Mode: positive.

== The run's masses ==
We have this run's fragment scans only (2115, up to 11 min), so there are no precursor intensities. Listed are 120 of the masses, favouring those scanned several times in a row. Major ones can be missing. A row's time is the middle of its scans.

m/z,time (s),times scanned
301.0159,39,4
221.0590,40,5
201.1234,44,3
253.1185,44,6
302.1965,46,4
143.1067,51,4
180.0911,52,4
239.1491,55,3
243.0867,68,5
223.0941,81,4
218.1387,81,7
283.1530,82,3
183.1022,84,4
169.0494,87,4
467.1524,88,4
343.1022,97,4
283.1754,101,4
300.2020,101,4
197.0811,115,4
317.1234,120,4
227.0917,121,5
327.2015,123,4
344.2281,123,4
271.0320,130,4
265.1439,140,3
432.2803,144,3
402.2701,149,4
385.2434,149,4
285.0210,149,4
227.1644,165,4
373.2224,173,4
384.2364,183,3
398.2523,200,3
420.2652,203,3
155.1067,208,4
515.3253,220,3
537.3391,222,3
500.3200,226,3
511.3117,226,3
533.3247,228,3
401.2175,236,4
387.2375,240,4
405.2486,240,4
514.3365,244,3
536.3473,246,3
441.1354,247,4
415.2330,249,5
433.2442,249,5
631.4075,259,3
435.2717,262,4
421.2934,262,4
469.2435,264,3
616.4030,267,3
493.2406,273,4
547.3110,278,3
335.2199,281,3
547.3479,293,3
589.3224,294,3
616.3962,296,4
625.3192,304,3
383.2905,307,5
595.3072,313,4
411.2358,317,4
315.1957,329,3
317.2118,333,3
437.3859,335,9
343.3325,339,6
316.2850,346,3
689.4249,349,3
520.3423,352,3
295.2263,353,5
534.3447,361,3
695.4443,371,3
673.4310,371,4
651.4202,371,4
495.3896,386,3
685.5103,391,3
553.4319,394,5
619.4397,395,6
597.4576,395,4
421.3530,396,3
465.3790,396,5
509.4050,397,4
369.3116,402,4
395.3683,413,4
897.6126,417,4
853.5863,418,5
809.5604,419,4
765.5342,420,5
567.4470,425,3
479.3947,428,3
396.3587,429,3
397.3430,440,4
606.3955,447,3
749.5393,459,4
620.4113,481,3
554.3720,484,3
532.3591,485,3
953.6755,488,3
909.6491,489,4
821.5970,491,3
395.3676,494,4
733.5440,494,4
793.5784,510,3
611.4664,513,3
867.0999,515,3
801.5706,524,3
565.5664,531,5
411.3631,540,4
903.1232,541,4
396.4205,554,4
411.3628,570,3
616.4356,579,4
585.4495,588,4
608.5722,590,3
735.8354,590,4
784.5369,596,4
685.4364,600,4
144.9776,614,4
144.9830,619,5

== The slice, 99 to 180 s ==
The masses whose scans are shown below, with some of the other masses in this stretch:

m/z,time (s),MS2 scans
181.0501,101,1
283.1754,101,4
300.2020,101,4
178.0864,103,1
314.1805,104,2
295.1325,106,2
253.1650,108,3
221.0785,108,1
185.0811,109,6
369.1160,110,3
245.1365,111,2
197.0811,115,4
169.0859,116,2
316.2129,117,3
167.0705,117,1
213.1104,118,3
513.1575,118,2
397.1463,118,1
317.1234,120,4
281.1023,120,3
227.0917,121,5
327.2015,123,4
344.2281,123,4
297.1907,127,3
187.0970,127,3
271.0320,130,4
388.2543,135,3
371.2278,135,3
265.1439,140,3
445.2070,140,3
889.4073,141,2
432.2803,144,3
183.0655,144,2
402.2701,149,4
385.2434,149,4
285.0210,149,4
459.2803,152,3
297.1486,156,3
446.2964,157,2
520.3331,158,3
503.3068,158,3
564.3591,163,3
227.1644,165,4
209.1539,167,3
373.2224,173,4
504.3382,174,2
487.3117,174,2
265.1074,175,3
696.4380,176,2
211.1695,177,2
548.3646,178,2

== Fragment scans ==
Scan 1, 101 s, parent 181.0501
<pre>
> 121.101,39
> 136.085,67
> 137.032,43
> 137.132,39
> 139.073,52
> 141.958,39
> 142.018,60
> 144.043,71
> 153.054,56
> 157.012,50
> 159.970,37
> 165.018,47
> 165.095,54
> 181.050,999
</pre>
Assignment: Best ion formula, uncertain: C9H9O4+. A better scan would help confirm this.

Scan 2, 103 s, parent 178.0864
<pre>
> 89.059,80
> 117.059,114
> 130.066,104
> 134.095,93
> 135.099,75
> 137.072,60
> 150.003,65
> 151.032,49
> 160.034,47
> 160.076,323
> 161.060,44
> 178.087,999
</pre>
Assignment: Likely formula C10H11NO2 ([M+H]+, ion C10H12NO2+).

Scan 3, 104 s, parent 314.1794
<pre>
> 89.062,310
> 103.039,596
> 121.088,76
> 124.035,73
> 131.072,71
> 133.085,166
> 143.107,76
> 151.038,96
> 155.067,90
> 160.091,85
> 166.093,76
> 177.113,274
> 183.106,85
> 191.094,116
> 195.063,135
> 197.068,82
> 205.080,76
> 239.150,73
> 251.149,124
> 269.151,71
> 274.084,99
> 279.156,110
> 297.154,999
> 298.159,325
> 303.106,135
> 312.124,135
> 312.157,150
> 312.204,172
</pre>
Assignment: Low-mass fragments fit 143.107 C8H15O2+, 103.039 C4H7O3+. Formula: undetermined. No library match.

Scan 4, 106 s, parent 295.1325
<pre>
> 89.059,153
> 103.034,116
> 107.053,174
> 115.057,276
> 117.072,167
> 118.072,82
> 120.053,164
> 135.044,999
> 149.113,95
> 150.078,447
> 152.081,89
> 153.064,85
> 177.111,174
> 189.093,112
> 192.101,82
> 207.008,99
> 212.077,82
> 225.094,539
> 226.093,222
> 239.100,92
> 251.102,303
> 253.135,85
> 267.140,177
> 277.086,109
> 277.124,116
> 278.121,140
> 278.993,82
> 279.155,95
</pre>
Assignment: Low-mass fragments fit 152.081 C7H10N3O+, 150.078 C6H8N5+, 89.059 C4H9O2+. Often a marker: 89.059 (polyethylene glycol unit); isomers are possible. Formula: undetermined. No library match.

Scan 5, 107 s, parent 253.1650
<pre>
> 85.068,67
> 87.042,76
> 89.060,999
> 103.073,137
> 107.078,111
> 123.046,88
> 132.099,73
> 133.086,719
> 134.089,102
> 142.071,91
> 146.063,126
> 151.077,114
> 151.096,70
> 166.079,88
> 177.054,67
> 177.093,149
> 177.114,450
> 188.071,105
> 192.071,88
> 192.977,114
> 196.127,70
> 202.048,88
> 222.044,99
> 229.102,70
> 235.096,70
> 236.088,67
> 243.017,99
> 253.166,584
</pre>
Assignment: Low-mass fragments fit 151.096 C6H15O4+, 89.060 C4H9O2+. Often a marker: 89.060 (polyethylene glycol unit); isomers are possible. Formula: undetermined. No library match.

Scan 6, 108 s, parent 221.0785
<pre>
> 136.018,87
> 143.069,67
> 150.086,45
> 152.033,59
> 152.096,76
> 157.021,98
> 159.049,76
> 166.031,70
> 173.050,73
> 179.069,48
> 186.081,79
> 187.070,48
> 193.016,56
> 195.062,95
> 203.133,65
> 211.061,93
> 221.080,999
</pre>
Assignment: Best ion formula, uncertain: C10H14NaO4+. A better scan would help confirm this.

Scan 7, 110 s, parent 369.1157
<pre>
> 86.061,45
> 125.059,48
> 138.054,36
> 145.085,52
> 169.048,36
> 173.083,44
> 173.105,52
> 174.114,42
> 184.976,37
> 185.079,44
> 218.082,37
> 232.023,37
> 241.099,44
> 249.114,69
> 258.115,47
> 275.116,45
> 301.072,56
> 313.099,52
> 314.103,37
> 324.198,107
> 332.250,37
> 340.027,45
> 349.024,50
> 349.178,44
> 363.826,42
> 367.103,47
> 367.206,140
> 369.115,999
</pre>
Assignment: Best ion formula, uncertain: C15H22NaO9+. A better scan would help confirm this.

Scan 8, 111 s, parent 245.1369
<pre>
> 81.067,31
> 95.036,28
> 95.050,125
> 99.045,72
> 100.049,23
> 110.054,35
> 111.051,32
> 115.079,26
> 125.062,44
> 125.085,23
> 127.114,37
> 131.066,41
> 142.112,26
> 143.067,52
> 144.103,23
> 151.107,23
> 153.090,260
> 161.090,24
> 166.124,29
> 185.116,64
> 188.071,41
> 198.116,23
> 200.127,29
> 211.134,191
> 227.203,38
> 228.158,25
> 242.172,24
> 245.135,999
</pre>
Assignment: Best ion formula, uncertain: C16H21S+. May be an in-source fragment.

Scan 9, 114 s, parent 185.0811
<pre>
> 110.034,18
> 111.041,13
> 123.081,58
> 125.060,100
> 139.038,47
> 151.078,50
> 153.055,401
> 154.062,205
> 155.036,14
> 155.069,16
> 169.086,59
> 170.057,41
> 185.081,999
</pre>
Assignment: Likely 3,4,5-Trimethoxyphenol, COc1cc(O)cc(OC)c1OC or a close isomer (C9H12O4, [M+H]+). Estimated probability 0.70. Class: Phenols. A better scan would help confirm this.
Peaks: 123.081 C8H11O+ (CH2O3 lost); 125.060 C7H9O2+ (C2H4O2 lost); 139.038 C7H7O3+ (C2H6O lost); 153.055 C8H9O3+ (CH4O lost); 154.062 C8H10O3+•; 170.057 C8H10O4+•; 185.081 C9H13O4+ precursor
Ranked candidates for C9H12O4 [M+H]+: 3,4,5-Trimethoxyphenol, COc1cc(O)cc(OC)c1OC (21%); 2,4,5-trimethoxyphenol, COc1cc(OC)c(OC)cc1O (5%); 2,3,5-trimethoxyphenol, COc1cc(O)c(OC)c(OC)c1 (4%); none of these (70%)

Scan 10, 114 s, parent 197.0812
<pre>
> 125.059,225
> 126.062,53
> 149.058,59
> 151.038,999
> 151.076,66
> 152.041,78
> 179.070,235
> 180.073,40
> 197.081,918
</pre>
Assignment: Tentatively beta-Hydroxypropiovanillone, COc1cc(C(=O)CCO)ccc1O (C10H12O4, [M+H]+). Estimated probability 0.57. Class: Organooxygen compounds.
Peaks: 125.059 C7H9O2+ (C3H4O2 lost); 151.038 C8H7O3+ (C2H6O lost); 151.076 C9H11O2+ (CH2O2 lost); 179.070 C10H11O3+ (H2O lost); 197.081 C10H13O4+ precursor
Ranked candidates for C10H12O4 [M+H]+: beta-Hydroxypropiovanillone, COc1cc(C(=O)CCO)ccc1O (57%); 3-hydroxy-1-(3-hydroxy-4-methoxyphenyl)propan-1-one, COc1ccc(C(=O)CCO)cc1O (3%); none of these (40%)

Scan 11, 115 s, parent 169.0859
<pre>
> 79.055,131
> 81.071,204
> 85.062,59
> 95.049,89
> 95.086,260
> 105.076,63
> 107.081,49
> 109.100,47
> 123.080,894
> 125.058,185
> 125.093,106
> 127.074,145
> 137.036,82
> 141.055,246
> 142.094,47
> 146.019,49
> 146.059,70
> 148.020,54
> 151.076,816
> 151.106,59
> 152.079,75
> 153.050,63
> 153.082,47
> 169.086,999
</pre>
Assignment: Composition C9H13O3+; not identified further. A better scan would help confirm this. Estimated probability 0.97.
Peaks: 79.055 C6H7+ (C3H6O3 lost); 95.049 C6H7O+ (C3H6O2 lost); 95.086 C7H11+ (C2H2O3 lost); 123.080 C8H11O+ (CH2O2 lost); 127.074 C7H11O2+ (C2H2O lost); 141.055 C7H9O3+ (C2H4 lost); 151.076 C9H11O2+ (H2O lost); 169.086 C9H13O3+ precursor

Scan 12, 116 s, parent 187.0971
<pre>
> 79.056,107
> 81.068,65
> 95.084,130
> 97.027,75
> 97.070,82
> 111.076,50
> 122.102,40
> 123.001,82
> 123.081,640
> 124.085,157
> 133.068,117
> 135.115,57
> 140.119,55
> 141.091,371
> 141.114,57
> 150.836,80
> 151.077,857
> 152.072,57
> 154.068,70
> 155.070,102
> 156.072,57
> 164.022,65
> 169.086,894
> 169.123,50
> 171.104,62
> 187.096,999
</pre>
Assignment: Composition C9H15O4+; not identified further. A better scan would help confirm this.

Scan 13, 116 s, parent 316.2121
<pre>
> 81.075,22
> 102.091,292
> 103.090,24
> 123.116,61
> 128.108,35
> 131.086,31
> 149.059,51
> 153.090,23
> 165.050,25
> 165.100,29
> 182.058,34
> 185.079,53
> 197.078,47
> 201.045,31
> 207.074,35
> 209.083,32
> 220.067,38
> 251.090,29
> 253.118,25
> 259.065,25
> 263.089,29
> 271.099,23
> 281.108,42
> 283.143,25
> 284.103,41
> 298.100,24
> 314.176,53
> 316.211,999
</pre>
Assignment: Best ion formula, uncertain: C16H30NO5+.

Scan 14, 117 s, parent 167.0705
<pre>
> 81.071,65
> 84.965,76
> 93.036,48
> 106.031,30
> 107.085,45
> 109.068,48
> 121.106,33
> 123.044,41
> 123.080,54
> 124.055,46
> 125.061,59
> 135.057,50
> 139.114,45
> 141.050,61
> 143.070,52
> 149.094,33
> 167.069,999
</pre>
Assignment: Best ion formula, uncertain: C9H11O3+. A better scan would help confirm this.

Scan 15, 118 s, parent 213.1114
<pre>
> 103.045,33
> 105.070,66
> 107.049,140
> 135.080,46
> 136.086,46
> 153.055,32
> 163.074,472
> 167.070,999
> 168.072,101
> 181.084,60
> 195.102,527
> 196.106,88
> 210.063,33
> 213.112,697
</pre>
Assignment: Likely formula C11H16O4 ([M+H]+, ion C11H17O4+). A better scan would help confirm this. Estimated probability 0.75.
Peaks: 105.070 C8H9+; 107.049 C7H7O+; 135.080 C9H11O+ (C2H6O3 lost); 167.070 C9H11O3+ (C2H6O lost); 195.102 C11H15O3+ (H2O lost); 213.112 C11H17O4+ precursor
Ranked candidates for C11H16O4 [M+H]+: 4-(3-hydroxypropyl)-2,6-dimethoxyphenol, COc1cc(CCCO)cc(OC)c1O (16%); 6-(4-hydroxybutan-2-yl)-5-methoxy-4-methylpyran-2-one, COc1c(C)cc(=O)oc1C(C)CCO (3%); Xylapyrone C, COc1cc(CCCCCO)oc(=O)c1 (3%); none of these (78%)

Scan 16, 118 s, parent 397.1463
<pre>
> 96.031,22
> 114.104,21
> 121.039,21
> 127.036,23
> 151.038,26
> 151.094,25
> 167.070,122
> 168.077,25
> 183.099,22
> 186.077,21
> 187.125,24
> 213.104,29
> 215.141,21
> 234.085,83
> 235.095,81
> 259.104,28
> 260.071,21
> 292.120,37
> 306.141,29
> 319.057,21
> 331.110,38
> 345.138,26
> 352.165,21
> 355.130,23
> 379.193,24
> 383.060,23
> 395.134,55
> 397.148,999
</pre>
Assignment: Best ion formula, uncertain: C17H26NaO9+. A better scan would help confirm this.

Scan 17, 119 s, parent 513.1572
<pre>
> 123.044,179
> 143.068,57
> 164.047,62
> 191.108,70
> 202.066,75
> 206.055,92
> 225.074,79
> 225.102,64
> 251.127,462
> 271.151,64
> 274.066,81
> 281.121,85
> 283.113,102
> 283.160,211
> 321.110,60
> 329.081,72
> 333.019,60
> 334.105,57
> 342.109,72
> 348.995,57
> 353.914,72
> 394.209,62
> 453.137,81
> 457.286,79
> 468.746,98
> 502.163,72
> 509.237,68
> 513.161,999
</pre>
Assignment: Composition C21H30NaO13+; not identified further. A better scan would help confirm this.

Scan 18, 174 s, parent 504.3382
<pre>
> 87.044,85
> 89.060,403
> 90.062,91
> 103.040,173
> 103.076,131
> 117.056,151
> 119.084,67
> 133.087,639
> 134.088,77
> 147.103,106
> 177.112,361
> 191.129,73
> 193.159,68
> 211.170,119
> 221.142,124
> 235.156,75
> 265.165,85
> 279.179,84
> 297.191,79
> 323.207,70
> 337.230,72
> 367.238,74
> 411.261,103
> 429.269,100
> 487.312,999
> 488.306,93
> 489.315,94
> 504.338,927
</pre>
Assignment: Composition C22H50NO11+; not identified further. This ion alone may not settle the call. Estimated probability 0.92.
Peaks: 87.044 C4H7O2+; 89.060 C4H9O2+; 103.040 C4H7O3+; 103.076 C5H11O2+; 193.159 C13H21O+; 265.165 C12H25O6+; 297.191 C13H29O7+; 429.269 C19H41O10+ (C3H9NO lost); 487.312 C22H47O11+ (NH3 lost); 488.306 C21H46NO11+ (CH4 lost); 504.338 C22H50NO11+ precursor

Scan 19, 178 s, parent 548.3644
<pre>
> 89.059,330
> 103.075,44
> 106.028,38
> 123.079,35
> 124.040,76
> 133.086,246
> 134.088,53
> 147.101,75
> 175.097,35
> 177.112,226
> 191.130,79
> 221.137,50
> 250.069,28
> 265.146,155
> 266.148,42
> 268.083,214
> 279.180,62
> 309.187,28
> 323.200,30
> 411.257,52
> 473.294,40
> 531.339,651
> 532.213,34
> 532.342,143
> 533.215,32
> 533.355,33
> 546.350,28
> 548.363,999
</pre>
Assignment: Composition C24H54NO12+; not identified further. This ion alone may not settle the call. Estimated probability 0.92.
Peaks: 89.059 C4H9O2+; 103.075 C5H11O2+; 147.101 C7H15O3+; 175.097 C8H15O4+; 191.130 C12H17NO+•; 265.146 C18H19NO+•; 279.180 C13H27O6+; 531.339 C24H51O12+ (NH3 lost); 548.363 C24H54NO12+ precursor

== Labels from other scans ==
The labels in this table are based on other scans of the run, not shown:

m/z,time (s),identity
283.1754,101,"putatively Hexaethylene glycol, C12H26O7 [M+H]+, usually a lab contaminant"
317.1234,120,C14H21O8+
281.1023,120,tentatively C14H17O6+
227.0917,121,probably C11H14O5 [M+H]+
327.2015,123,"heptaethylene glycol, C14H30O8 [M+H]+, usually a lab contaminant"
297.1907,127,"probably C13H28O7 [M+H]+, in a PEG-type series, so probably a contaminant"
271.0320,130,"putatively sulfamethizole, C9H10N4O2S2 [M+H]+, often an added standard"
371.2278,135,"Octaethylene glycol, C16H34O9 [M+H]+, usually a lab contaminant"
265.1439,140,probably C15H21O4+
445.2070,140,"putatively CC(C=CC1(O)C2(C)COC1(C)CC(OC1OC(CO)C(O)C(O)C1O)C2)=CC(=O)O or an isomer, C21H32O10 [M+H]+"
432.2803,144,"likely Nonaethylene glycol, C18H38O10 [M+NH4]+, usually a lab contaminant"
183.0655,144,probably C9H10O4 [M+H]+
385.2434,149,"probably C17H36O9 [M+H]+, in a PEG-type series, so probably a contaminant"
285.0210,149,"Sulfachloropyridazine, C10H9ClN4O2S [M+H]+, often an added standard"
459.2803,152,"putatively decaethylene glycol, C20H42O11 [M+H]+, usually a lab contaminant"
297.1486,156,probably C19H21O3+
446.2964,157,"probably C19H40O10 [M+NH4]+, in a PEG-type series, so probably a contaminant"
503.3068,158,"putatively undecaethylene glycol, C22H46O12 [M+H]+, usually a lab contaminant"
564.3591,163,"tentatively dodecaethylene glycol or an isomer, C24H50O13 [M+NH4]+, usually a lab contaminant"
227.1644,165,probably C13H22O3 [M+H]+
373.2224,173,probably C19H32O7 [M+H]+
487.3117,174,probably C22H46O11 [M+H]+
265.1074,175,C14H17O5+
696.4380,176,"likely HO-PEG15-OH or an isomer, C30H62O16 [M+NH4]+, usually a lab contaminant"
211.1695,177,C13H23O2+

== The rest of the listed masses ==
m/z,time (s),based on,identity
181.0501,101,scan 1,tentatively C9H9O4+
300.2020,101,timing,"probably [M+NH4]+ of the molecule that gives 283.1754 (putatively Hexaethylene glycol), usually a lab contaminant"
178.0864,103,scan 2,probably C10H11NO2 [M+H]+
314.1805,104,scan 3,unknown
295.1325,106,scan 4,unknown
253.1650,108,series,"probably an ethoxylated polymer, in a series 44.026 Da apart in neutral mass"
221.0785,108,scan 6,tentatively C10H14NaO4+
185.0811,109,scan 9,"likely 3,4,5-Trimethoxyphenol or an isomer, C9H12O4 [M+H]+"
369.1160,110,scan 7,tentatively C15H22NaO9+
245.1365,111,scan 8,tentatively C16H21S+
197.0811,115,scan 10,"tentatively beta-Hydroxypropiovanillone, C10H12O4 [M+H]+"
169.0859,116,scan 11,probably C9H13O3+
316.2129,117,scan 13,tentatively C16H30NO5+
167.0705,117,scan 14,tentatively C9H11O3+
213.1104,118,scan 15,probably C11H16O4 [M+H]+
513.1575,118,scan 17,probably C21H30NaO13+
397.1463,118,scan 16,tentatively C17H26NaO9+
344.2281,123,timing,"probably [M+NH4]+ of the molecule that gives 327.2015 (heptaethylene glycol), usually a lab contaminant"
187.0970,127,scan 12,probably C9H15O4+
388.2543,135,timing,"probably [M+NH4]+ of the molecule that gives 371.2278 (Octaethylene glycol), usually a lab contaminant"
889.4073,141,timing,probably [2M+H]+ of the molecule that gives 445.2070 (C21H32O10)
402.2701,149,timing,"probably [M+NH4]+ of the molecule that gives 385.2434 (C17H36O9), in a PEG-type series, so probably a contaminant"
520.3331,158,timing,"probably [M+NH4]+ of the molecule that gives 503.3068 (putatively undecaethylene glycol), usually a lab contaminant"
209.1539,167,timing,probably [M+H-H2O]+ of the molecule that gives 227.1644 (C13H22O3)
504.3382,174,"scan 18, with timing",probably [M+NH4]+ of the molecule that gives 487.3117 (C22H46O11)
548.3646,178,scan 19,"probably C24H54NO12+, in a PEG-type series, so probably a contaminant"

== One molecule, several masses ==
- At 101 s, 2 masses probably come from one molecule, putatively Hexaethylene glycol (C12H26O7), usually a lab contaminant: 283.1754 [M+H]+ and 300.2020 [M+NH4]+.
- At 123 s, 2 masses probably come from one molecule, heptaethylene glycol (C14H30O8), usually a lab contaminant: 327.2015 [M+H]+ and 344.2281 [M+NH4]+.
- At 135 s, 2 masses probably come from one molecule, Octaethylene glycol (C16H34O9), usually a lab contaminant: 371.2278 [M+H]+ and 388.2543 [M+NH4]+.
- At 140 s, 2 masses probably come from one molecule, putatively CC(C=CC1(O)C2(C)COC1(C)CC(OC1OC(CO)C(O)C(O)C1O)C2)=CC(=O)O or an isomer (C21H32O10): 445.2070 [M+H]+ and 889.4073 [2M+H]+.
- At 149 s, 2 masses probably come from one molecule, C17H36O9, in a PEG-type series, so probably a contaminant: 385.2434 [M+H]+ and 402.2701 [M+NH4]+.
- At 158 s, 2 masses probably come from one molecule, putatively undecaethylene glycol (C22H46O12), usually a lab contaminant: 503.3068 [M+H]+ and 520.3331 [M+NH4]+.
- At 165 s, 2 masses probably come from one molecule, C13H22O3: 227.1644 [M+H]+ and 209.1539 [M+H-H2O]+.
- At 174 s, 2 masses probably come from one molecule, C22H46O11: 487.3117 [M+H]+ and 504.3382 [M+NH4]+.